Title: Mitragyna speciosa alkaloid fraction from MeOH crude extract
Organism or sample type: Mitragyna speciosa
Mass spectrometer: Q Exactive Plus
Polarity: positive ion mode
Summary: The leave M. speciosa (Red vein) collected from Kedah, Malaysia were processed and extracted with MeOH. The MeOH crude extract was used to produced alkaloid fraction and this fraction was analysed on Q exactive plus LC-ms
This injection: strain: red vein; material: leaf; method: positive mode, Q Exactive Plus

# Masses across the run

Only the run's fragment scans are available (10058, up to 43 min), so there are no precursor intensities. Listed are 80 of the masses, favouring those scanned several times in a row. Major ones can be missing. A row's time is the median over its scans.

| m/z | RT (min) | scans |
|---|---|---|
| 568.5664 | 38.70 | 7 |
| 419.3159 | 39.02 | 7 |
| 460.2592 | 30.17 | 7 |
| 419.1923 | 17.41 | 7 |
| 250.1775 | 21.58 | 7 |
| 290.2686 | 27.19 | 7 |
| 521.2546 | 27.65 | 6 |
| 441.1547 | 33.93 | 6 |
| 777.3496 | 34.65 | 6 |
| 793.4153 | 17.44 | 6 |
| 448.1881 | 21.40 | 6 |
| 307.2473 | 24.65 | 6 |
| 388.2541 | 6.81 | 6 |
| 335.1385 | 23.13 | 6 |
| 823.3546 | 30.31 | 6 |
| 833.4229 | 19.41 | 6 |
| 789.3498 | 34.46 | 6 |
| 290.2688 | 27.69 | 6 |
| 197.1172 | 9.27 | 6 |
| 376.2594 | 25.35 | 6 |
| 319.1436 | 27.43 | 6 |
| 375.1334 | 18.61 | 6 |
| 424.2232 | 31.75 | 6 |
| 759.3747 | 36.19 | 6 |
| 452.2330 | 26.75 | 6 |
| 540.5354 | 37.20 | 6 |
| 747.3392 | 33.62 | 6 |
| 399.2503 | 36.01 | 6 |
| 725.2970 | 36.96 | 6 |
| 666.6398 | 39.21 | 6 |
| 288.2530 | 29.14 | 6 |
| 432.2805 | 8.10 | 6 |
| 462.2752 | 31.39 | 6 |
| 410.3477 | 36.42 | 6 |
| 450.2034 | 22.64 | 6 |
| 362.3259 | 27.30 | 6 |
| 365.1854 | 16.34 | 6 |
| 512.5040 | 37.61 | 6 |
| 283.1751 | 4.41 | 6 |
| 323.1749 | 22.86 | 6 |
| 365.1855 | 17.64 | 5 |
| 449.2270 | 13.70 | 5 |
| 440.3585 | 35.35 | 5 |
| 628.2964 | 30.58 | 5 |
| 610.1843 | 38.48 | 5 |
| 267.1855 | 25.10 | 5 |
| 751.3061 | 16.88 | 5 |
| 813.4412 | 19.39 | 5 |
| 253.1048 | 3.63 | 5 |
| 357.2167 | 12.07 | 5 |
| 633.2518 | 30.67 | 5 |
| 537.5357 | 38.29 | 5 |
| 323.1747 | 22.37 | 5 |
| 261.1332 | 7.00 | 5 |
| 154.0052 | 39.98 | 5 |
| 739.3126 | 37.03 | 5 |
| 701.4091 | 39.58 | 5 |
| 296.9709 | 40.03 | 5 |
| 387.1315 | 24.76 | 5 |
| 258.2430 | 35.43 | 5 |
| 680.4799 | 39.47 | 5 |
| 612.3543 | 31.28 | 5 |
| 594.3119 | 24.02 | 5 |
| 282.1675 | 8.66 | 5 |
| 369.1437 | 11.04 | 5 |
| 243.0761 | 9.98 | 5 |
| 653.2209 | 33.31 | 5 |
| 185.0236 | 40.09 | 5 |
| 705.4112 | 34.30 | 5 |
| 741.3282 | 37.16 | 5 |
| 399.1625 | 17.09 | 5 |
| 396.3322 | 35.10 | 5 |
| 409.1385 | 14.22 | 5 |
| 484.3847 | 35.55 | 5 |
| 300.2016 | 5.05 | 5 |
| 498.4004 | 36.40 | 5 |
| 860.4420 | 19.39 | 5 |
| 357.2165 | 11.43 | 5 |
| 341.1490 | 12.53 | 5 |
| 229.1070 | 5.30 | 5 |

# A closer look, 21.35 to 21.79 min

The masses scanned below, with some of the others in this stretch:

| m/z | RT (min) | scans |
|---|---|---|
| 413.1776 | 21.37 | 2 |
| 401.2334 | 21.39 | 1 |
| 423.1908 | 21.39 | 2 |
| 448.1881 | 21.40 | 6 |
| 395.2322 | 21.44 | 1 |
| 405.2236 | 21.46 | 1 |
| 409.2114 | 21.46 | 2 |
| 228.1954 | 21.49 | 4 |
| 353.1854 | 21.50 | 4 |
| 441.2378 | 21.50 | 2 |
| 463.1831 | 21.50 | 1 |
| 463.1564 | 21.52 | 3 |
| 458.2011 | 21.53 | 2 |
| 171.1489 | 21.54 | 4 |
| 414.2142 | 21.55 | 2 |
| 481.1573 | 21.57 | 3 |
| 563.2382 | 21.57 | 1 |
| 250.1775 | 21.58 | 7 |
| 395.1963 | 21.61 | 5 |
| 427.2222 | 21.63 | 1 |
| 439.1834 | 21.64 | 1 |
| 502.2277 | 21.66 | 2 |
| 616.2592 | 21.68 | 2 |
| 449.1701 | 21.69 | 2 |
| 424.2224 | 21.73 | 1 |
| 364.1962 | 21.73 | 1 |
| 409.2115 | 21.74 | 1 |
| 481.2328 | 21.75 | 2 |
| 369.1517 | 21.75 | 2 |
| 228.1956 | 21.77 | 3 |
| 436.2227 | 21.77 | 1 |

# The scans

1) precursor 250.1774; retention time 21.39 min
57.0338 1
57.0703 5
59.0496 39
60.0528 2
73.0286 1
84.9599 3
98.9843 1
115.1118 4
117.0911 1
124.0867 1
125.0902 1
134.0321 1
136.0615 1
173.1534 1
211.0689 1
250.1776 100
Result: [M+Na]+ of C13H25NO2; a weak lead is 13-aminotridec-8-enoic acid, NCCCCC=CCCCCCCC(=O)O or something close to it. Class: Fatty Acyls. Another ion of the same compound would help confirm this.
Assigned peaks:
- 57.0703: C4H9+ loss of C9H16NNaO2
- 59.0496: C3H7O+ loss of C10H18NNaO
- 115.1118: C7H15O+ loss of C6H10NNaO
- 250.1776: precursor

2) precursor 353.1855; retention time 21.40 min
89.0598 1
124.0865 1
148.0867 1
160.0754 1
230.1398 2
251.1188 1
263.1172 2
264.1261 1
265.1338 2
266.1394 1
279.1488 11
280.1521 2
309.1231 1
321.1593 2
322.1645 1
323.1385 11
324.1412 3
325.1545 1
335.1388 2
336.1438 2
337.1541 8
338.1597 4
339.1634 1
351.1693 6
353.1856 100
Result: C21H25N2O3+; most likely C21H24N2O3 as [M+H]+. No structure assigned.
Assigned peaks:
- 160.0754: C10H10NO+ loss of C11H15NO2
- 251.1188: C16H15N2O+ loss of C5H10O2
- 263.1172: C17H15N2O+ loss of C4H10O2
- 264.1261: C17H16N2O+•
- 265.1338: C17H17N2O+ loss of C4H8O2
- 279.1488: C18H19N2O+ loss of C3H6O2
- 309.1231: C18H17N2O3+ loss of C3H8
- 321.1593: C20H21N2O2+ loss of CH4O
- 323.1385: C19H19N2O3+ loss of C2H6
- 325.1545: C19H21N2O3+ loss of C2H4
- 337.1541: C20H21N2O3+ loss of CH4
- 353.1856: precursor

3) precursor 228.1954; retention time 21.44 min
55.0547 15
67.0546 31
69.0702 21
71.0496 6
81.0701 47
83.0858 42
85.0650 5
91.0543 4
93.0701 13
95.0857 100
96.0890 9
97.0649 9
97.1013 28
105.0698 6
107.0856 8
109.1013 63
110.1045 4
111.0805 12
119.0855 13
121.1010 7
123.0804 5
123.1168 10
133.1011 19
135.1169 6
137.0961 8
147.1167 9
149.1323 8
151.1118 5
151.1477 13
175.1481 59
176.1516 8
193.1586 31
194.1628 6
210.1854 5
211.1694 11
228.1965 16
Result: Composition C13H26NO2+; not identified further. Class: Fatty Acyls.
Assigned peaks:
- 55.0547: C4H7+ loss of C9H19NO2
- 67.0546: C5H7+ loss of C8H19NO2
- 69.0702: C5H9+ loss of C8H17NO2
- 71.0496: C4H7O+ loss of C9H19NO
- 81.0701: C6H9+ loss of C7H17NO2
- 83.0858: C6H11+ loss of C7H15NO2
- 85.0650: C5H9O+ loss of C8H17NO
- 91.0543: C7H7+
- 93.0701: C7H9+
- 95.0857: C7H11+ loss of C6H15NO2
- 97.0649: C6H9O+ loss of C7H17NO
- 97.1013: C7H13+ loss of C6H13NO2
- 105.0698: C8H9+
- 107.0856: C8H11+
- 109.1013: C8H13+ loss of C5H13NO2
- 111.0805: C7H11O+ loss of C6H15NO
- 119.0855: C9H11+
- 121.1010: C9H13+
- 123.0804: C8H11O+
- 123.1168: C9H15+ loss of C4H11NO2
- 133.1011: C10H13+
- 135.1169: C10H15+
- 147.1167: C11H15+
- 149.1323: C11H17+
- 151.1118: C10H15O+
- 151.1477: C11H19+ loss of C2H7NO2
- 175.1481: C13H19+ loss of 2 H2O + NH3
- 193.1586: C13H21O+ loss of H2O + NH3
- 210.1854: C13H24NO+ loss of H2O
- 211.1694: C13H23O2+ loss of NH3
- 228.1965: precursor

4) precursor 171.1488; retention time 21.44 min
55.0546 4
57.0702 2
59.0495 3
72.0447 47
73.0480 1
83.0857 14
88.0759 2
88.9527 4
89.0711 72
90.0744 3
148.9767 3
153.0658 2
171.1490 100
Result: C9H19N2O+; most likely C9H18N2O as [M+H]+. No structure assigned.
Chance of each structure for C9H18N2O [M+H]+:
- 3-Cyclohexyl-1,1-dimethylurea, CN(C)C(=O)NC1CCCCC1: 14%
- other: 86%
Assigned peaks:
- 55.0546: C4H7+ loss of C5H12N2O
- 59.0495: C3H7O+ loss of C6H12N2
- 72.0447: C3H6NO+ loss of C6H13N
- 83.0857: C6H11+ loss of C3H8N2O
- 89.0711: C3H9N2O+ loss of C6H10
- 171.1490: precursor

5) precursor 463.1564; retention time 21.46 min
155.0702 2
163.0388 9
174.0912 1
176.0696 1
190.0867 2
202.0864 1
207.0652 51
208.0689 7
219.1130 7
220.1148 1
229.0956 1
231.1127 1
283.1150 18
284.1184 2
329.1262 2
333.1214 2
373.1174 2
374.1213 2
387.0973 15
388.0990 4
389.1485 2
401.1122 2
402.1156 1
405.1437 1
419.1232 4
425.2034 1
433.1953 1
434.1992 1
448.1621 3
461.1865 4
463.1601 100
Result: C21H28NaO10+; most likely C21H28O10 as [M+Na]+. No structure assigned. Another ion of the same compound would help confirm this.
Assigned peaks:
- 155.0702: C8H11O3+
- 163.0388: C9H7O3+
- 207.0652: C11H11O4+
- 283.1150: C12H20NaO6+ loss of C9H8O4
- 463.1601: precursor

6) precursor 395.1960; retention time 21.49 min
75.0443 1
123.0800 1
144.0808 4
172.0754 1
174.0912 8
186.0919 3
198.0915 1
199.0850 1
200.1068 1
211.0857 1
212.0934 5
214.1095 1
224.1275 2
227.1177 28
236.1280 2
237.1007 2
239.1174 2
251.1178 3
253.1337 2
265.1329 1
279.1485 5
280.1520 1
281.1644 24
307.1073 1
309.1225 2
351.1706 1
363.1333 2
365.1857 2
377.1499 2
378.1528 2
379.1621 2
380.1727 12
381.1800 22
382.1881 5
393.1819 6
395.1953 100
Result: C23H27N2O4+; most likely C23H26N2O4 as [M+H]+. No structure assigned.
Assigned peaks:
- 75.0443: C3H7O2+
- 123.0800: C8H11O+
- 144.0808: C10H10N+
- 172.0754: C11H10NO+
- 174.0912: C11H12NO+
- 186.0919: C12H12NO+
- 200.1068: C13H14NO+ loss of C10H13NO3
- 211.0857: C13H11N2O+ loss of C10H16O3
- 212.0934: C13H12N2O+•
- 224.1275: C12H18NO3+ loss of C11H9NO
- 227.1177: C14H15N2O+ loss of C9H12O3
- 236.1280: C13H18NO3+ loss of C10H9NO
- 239.1174: C15H15N2O+ loss of C8H12O3
- 251.1178: C16H15N2O+ loss of C7H12O3
- 253.1337: C16H17N2O+ loss of C7H10O3
- 265.1329: C17H17N2O+ loss of C6H10O3
- 279.1485: C18H19N2O+ loss of C5H8O3
- 281.1644: C18H21N2O+ loss of C5H6O3
- 309.1225: C18H17N2O3+ loss of C5H10O
- 365.1857: C22H25N2O3+ loss of CH2O
- 380.1727: C22H24N2O4+•
- 381.1800: C22H25N2O4+ loss of CH2
- 382.1881: C22H26N2O4+•
- 395.1953: precursor

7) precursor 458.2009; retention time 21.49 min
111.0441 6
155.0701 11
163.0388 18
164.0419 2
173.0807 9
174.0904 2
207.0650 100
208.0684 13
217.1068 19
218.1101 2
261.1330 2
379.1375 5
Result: Comes out with scan 5, and the two masses fit one molecule, C21H28O10, as [M+Na]+ there and [M+NH4]+ here. So this ion is probably C21H32NO10+.
Assigned peaks:
- 111.0441: C6H7O2+
- 155.0701: C8H11O3+
- 163.0388: C9H7O3+
- 173.0807: C8H13O4+
- 207.0650: C11H11O4+
- 217.1068: C10H17O5+
- 379.1375: C19H23O8+

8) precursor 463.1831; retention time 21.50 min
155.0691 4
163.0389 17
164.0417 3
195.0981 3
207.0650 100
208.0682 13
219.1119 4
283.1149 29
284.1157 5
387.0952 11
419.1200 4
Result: Composition C24H28N2NaO6+; not identified further. Another ion of the same compound would help confirm this.
Assigned peaks:
- 163.0389: C9H7O3+
- 207.0650: C11H11O4+
- 283.1149: C12H20NaO6+ loss of C12H8N2

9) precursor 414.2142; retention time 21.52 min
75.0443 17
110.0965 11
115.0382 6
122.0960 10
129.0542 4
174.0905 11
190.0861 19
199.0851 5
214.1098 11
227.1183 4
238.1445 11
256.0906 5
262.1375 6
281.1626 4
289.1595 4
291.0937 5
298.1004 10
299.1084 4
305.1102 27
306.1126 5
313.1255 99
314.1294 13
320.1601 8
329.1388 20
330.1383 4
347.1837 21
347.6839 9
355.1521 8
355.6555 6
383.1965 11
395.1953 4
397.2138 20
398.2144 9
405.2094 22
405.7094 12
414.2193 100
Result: Fragments with one fitting formula: 122.0960 C8H12N+, 115.0382 C5H7O3+, 110.0965 C7H12N+, 75.0443 C3H7O2+.

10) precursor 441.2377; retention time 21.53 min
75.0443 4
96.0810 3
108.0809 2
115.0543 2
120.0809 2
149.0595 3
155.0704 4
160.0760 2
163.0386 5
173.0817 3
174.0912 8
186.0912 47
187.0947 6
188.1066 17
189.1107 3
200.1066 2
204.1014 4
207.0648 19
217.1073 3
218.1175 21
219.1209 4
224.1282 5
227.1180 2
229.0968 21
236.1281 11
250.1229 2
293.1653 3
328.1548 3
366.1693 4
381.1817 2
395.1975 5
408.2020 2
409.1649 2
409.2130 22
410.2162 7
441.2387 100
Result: C25H33N2O5+; most likely C25H32N2O5 as [M+H]+. No structure assigned.
Assigned peaks:
- 75.0443: C3H7O2+
- 96.0810: C6H10N+
- 108.0809: C7H10N+
- 120.0809: C8H10N+
- 149.0595: C9H9O2+
- 155.0704: C8H11O3+
- 160.0760: C10H10NO+
- 163.0386: C9H7O3+
- 173.0817: C8H13O4+
- 174.0912: C11H12NO+
- 186.0912: C12H12NO+
- 188.1066: C12H14NO+
- 200.1066: C13H14NO+
- 204.1014: C12H14NO2+
- 207.0648: C11H11O4+
- 217.1073: C10H17O5+
- 218.1175: C13H16NO2+
- 224.1282: C12H18NO3+
- 227.1180: C14H15N2O+
- 229.0968: C13H13N2O2+
- 236.1281: C13H18NO3+
- 250.1229: C17H16NO+ loss of C8H17NO4
- 293.1653: C19H21N2O+ loss of C6H12O4
- 328.1548: C19H22NO4+ loss of C6H11NO
- 366.1693: C22H24NO4+ loss of C3H9NO
- 395.1975: C23H27N2O4+ loss of C2H6O
- 409.2130: C24H29N2O4+ loss of CH4O
- 441.2387: precursor

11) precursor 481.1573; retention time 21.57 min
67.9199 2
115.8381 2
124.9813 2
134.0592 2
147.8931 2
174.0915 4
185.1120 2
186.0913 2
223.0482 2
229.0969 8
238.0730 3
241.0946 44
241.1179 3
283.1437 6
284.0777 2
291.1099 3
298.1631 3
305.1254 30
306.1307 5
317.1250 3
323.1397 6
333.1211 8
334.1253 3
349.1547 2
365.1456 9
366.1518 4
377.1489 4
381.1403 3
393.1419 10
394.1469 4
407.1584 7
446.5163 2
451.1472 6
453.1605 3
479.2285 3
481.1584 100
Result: Losses from the precursor: CH2O to 451.1472, C2H2O3 to 407.1584, C6H8O6 to 305.1254.

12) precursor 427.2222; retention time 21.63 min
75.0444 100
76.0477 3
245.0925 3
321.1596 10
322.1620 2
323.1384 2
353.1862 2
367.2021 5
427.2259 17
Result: Ranked ion formulas (unconfirmed): C24H31N2O5+, score 0.69. Top candidate: [M+H]+ of C24H30N2O5. Assuming C24H31N2O5+: fragment formulas: 367.2021 C22H27N2O3+, 321.1596 C20H21N2O2+, 75.0444 C3H7O2+.

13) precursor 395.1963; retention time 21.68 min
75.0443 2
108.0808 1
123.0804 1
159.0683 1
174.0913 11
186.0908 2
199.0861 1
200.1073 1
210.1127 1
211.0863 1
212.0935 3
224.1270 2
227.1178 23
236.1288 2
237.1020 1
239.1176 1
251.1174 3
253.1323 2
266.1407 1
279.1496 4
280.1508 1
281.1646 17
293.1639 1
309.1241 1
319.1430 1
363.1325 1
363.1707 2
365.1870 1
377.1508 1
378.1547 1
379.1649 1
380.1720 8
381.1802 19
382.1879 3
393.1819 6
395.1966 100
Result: C23H27N2O4+; most likely C23H26N2O4 as [M+H]+. No structure assigned.
Assigned peaks:
- 75.0443: C3H7O2+
- 123.0804: C8H11O+
- 174.0913: C11H12NO+
- 186.0908: C12H12NO+
- 199.0861: C12H11N2O+ loss of C11H16O3
- 200.1073: C13H14NO+ loss of C10H13NO3
- 211.0863: C13H11N2O+ loss of C10H16O3
- 212.0935: C13H12N2O+•
- 224.1270: C12H18NO3+ loss of C11H9NO
- 227.1178: C14H15N2O+ loss of C9H12O3
- 236.1288: C13H18NO3+ loss of C10H9NO
- 237.1020: C15H13N2O+ loss of C8H14O3
- 239.1176: C15H15N2O+ loss of C8H12O3
- 251.1174: C16H15N2O+ loss of C7H12O3
- 253.1323: C16H17N2O+ loss of C7H10O3
- 279.1496: C18H19N2O+ loss of C5H8O3
- 281.1646: C18H21N2O+ loss of C5H6O3
- 309.1241: C18H17N2O3+ loss of C5H10O
- 363.1707: C22H23N2O3+ loss of CH4O
- 365.1870: C22H25N2O3+ loss of CH2O
- 379.1649: C22H23N2O4+ loss of CH4
- 380.1720: C22H24N2O4+•
- 381.1802: C22H25N2O4+ loss of CH2
- 382.1879: C22H26N2O4+•
- 395.1966: precursor

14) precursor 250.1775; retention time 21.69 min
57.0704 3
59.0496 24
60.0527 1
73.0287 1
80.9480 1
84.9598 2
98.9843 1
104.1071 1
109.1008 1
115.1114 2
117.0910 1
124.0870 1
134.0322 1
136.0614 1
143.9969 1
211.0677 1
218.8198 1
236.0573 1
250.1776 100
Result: [M+Na]+ of C13H25NO2; a weak lead is 13-aminotridec-8-enoic acid, NCCCCC=CCCCCCCC(=O)O or something close to it. Another ion of the same compound would help confirm this.
Assigned peaks:
- 57.0704: C4H9+ loss of C9H16NNaO2
- 59.0496: C3H7O+ loss of C10H18NNaO
- 115.1114: C7H15O+ loss of C6H10NNaO
- 117.0910: C6H13O2+ loss of C7H12NNa
- 250.1776: precursor

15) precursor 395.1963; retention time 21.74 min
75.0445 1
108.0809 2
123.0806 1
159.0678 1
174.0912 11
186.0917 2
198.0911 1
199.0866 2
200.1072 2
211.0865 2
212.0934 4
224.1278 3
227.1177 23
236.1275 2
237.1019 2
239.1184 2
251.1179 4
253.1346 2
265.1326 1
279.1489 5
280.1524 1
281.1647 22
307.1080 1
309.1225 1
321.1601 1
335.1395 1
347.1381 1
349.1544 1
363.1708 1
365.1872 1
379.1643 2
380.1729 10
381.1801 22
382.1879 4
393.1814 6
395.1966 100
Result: C23H27N2O4+; most likely C23H26N2O4 as [M+H]+. No structure assigned.
Assigned peaks:
- 75.0445: C3H7O2+
- 108.0809: C7H10N+
- 123.0806: C8H11O+
- 174.0912: C11H12NO+
- 186.0917: C12H12NO+
- 198.0911: C13H12NO+ loss of C10H15NO3
- 199.0866: C12H11N2O+ loss of C11H16O3
- 200.1072: C13H14NO+ loss of C10H13NO3
- 211.0865: C13H11N2O+ loss of C10H16O3
- 212.0934: C13H12N2O+•
- 224.1278: C12H18NO3+ loss of C11H9NO
- 227.1177: C14H15N2O+ loss of C9H12O3
- 236.1275: C13H18NO3+ loss of C10H9NO
- 237.1019: C15H13N2O+ loss of C8H14O3
- 239.1184: C15H15N2O+ loss of C8H12O3
- 251.1179: C16H15N2O+ loss of C7H12O3
- 253.1346: C16H17N2O+ loss of C7H10O3
- 265.1326: C17H17N2O+ loss of C6H10O3
- 279.1489: C18H19N2O+ loss of C5H8O3
- 281.1647: C18H21N2O+ loss of C5H6O3
- 307.1080: C18H15N2O3+ loss of C5H12O
- 309.1225: C18H17N2O3+ loss of C5H10O
- 321.1601: C20H21N2O2+ loss of C3H6O2
- 335.1395: C20H19N2O3+ loss of C3H8O
- 347.1381: C21H19N2O3+
- 349.1544: C21H21N2O3+ loss of C2H6O
- 363.1708: C22H23N2O3+ loss of CH4O
- 365.1872: C22H25N2O3+ loss of CH2O
- 379.1643: C22H23N2O4+ loss of CH4
- 380.1729: C22H24N2O4+•
- 381.1801: C22H25N2O4+ loss of CH2
- 382.1879: C22H26N2O4+•
- 395.1966: precursor

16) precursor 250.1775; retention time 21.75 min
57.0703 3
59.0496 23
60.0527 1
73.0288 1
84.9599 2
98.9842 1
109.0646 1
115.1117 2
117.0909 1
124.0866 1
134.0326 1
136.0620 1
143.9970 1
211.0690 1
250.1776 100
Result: [M+Na]+ of C13H25NO2; a weak lead is 13-aminotridec-8-enoic acid, NCCCCC=CCCCCCCC(=O)O or something close to it. Class: Fatty Acyls. Another ion of the same compound would help confirm this.
Assigned peaks:
- 57.0703: C4H9+ loss of C9H16NNaO2
- 59.0496: C3H7O+ loss of C10H18NNaO
- 73.0288: C3H5O2+ loss of C10H20NNa
- 115.1117: C7H15O+ loss of C6H10NNaO
- 117.0909: C6H13O2+ loss of C7H12NNa
- 250.1776: precursor

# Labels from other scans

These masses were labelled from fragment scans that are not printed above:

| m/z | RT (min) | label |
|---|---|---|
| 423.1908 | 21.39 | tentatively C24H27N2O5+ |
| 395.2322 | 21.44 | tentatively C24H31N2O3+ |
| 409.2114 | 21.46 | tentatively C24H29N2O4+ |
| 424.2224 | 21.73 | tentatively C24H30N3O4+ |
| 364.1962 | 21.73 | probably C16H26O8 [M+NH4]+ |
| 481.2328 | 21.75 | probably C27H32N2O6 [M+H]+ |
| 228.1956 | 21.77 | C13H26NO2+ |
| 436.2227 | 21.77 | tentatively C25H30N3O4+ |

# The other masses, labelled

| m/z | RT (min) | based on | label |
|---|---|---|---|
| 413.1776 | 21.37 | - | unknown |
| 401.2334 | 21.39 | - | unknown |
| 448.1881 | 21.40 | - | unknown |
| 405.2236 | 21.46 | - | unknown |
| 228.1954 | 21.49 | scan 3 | C13H26NO2+ |
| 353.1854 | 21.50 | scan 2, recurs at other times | probably C21H24N2O3 [M+H]+ (perhaps background, or a peak's tail) |
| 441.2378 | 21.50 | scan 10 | probably C25H32N2O5 [M+H]+ |
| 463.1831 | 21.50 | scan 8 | probably C24H28N2NaO6+ |
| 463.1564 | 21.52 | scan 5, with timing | probably [M+Na]+ of the molecule that gives 458.2011 (C21H28O10) |
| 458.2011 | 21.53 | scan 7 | probably C21H28O10 [M+NH4]+ |
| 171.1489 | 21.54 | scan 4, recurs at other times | probably C9H18N2O [M+H]+ (perhaps background, or a peak's tail) |
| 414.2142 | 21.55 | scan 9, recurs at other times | unknown (perhaps background, or a peak's tail) |
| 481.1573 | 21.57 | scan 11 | unknown |
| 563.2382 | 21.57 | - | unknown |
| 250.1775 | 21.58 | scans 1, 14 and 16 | tentatively 13-aminotridec-8-enoic acid or an isomer, C13H25NO2 [M+Na]+ |
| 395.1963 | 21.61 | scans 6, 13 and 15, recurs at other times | probably C23H26N2O4 [M+H]+ (perhaps background, or a peak's tail) |
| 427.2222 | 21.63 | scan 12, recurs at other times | unknown (perhaps background, or a peak's tail) |
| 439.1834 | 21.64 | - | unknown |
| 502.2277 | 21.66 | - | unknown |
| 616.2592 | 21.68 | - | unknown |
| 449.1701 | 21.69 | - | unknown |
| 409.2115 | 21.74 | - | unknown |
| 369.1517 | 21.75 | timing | probably [M+Na]+ of the molecule that gives 364.1962 (C16H26O8) |

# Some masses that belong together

- At 21.53 min, 2 masses probably come from one molecule, C21H28O10: 458.2011 [M+NH4]+ and 463.1564 [M+Na]+.
- At 21.73 min, 2 masses probably come from one molecule, C16H26O8: 364.1962 [M+NH4]+ and 369.1517 [M+Na]+.